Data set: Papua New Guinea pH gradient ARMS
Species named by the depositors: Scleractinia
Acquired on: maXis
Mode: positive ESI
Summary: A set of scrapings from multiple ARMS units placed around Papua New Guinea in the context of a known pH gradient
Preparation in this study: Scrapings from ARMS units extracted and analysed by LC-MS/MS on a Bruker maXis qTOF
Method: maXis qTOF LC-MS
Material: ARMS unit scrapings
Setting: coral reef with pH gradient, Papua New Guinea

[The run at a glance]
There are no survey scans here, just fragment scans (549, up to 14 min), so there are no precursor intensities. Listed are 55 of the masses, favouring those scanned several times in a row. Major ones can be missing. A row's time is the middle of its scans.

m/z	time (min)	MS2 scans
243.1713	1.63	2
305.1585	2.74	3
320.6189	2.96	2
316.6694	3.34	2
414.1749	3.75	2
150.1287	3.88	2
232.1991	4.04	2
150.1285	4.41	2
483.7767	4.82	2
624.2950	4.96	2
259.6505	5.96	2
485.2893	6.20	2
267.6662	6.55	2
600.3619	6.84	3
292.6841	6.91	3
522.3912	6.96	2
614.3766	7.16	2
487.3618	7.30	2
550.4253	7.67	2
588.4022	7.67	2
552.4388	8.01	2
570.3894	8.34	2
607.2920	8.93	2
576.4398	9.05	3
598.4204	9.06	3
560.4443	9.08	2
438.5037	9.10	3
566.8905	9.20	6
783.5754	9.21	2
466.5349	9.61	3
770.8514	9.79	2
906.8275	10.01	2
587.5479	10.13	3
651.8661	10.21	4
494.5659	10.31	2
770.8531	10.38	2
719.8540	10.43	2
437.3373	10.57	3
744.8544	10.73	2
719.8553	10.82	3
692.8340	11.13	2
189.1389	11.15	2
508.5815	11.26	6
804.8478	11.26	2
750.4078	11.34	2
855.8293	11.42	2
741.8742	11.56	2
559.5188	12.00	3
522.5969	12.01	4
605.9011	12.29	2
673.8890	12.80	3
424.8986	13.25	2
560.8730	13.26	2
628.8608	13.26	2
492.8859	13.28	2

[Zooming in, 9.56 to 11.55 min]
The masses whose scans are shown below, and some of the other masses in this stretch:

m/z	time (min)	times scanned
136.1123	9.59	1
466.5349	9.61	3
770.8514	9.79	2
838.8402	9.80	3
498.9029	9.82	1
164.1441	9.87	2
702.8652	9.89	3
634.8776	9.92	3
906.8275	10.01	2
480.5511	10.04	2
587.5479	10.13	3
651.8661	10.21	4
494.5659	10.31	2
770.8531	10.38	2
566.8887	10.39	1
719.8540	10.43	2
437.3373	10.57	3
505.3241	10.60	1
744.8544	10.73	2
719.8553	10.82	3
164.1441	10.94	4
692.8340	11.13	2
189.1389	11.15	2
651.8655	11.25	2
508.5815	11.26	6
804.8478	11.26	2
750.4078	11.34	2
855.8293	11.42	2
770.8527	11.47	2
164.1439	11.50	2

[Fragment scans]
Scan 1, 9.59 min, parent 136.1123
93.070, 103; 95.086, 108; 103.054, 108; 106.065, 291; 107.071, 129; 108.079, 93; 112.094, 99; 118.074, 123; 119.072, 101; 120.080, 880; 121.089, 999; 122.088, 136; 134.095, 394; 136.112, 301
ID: Fragment formulas: 120.080 C8H10N+, 106.065 C7H8N+, 95.086 C7H11+. Ion formula C9H14N+; adduct and structure open. Likely class: Pyridines and derivatives.

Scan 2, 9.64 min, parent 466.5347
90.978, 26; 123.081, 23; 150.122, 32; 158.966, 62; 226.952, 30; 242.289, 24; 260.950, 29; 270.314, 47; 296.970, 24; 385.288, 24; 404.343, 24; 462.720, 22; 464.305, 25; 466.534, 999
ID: Tentative composition C32H68N+.

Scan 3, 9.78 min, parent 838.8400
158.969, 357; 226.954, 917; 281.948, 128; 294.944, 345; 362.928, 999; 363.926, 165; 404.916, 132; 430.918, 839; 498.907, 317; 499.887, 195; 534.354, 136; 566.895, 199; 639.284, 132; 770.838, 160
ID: Likely salt cluster ion. A better scan would help confirm this.

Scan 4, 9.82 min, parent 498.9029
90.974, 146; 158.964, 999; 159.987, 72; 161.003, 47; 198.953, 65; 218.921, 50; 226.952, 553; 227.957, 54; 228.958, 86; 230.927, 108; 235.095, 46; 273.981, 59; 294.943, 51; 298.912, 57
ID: Likely salt cluster ion.

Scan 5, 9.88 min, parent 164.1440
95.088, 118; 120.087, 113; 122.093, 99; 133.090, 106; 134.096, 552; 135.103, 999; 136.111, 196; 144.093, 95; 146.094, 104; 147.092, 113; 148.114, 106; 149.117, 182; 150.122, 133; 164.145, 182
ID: Losses from the precursor: C2H4 to 136.111. Ion C11H18N+, likely [M+H]+ of C11H17N; structure open. A better scan would help confirm this.

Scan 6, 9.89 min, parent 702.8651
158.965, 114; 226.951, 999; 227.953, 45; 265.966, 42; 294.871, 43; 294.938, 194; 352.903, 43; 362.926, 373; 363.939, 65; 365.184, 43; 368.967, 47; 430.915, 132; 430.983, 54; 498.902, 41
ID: Likely salt cluster ion. A better scan would help confirm this.

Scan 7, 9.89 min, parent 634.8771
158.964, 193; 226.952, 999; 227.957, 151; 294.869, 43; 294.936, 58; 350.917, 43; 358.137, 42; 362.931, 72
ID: Likely salt cluster ion.

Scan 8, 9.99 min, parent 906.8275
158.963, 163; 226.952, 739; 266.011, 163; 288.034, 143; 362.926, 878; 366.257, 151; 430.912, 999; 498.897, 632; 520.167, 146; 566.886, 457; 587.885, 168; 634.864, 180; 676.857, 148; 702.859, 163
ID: Likely salt cluster ion. A better scan would help confirm this.

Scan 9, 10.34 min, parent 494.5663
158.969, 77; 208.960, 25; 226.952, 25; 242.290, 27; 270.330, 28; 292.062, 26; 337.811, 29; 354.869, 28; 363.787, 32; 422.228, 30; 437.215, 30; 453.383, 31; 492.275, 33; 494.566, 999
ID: Tentative composition C34H72N+. A better scan would help confirm this.

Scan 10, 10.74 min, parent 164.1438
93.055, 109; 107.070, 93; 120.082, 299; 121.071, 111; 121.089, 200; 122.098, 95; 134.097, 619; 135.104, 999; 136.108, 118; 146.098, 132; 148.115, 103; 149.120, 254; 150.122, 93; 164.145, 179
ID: Ion C11H18N+, likely [M+H]+ of C11H17N; structure open.

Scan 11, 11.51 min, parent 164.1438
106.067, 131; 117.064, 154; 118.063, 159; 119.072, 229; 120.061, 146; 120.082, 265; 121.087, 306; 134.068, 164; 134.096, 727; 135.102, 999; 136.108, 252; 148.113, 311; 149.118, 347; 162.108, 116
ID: Ion C11H18N+, likely [M+H]+ of C11H17N; structure open.

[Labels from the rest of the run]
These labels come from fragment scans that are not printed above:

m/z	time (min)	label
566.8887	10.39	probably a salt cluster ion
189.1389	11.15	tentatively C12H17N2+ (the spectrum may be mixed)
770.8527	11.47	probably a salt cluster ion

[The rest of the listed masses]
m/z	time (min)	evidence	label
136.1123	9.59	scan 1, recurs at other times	C9H14N+ (perhaps background, or a peak's tail)
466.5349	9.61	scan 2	tentatively C32H68N+
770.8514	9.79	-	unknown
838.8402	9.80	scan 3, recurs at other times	probably a salt cluster ion (perhaps background, or a peak's tail)
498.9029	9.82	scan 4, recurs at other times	probably a salt cluster ion (perhaps background, or a peak's tail)
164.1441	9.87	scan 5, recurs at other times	probably C11H17N [M+H]+ (perhaps background, or a peak's tail)
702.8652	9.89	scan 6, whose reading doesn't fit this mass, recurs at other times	unknown (perhaps background, or a peak's tail)
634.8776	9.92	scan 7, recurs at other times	probably a salt cluster ion (perhaps background, or a peak's tail)
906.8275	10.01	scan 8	probably a salt cluster ion
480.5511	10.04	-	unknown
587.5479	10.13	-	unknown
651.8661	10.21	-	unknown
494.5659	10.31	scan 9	tentatively C34H72N+
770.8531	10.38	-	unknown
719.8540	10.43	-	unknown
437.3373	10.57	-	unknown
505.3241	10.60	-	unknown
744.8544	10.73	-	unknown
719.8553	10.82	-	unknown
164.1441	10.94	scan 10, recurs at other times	probably C11H17N [M+H]+ (perhaps background, or a peak's tail)
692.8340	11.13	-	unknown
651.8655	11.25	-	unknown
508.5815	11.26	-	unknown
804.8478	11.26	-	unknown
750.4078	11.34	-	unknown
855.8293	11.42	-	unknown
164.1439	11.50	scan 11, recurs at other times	probably C11H17N [M+H]+ (perhaps background, or a peak's tail)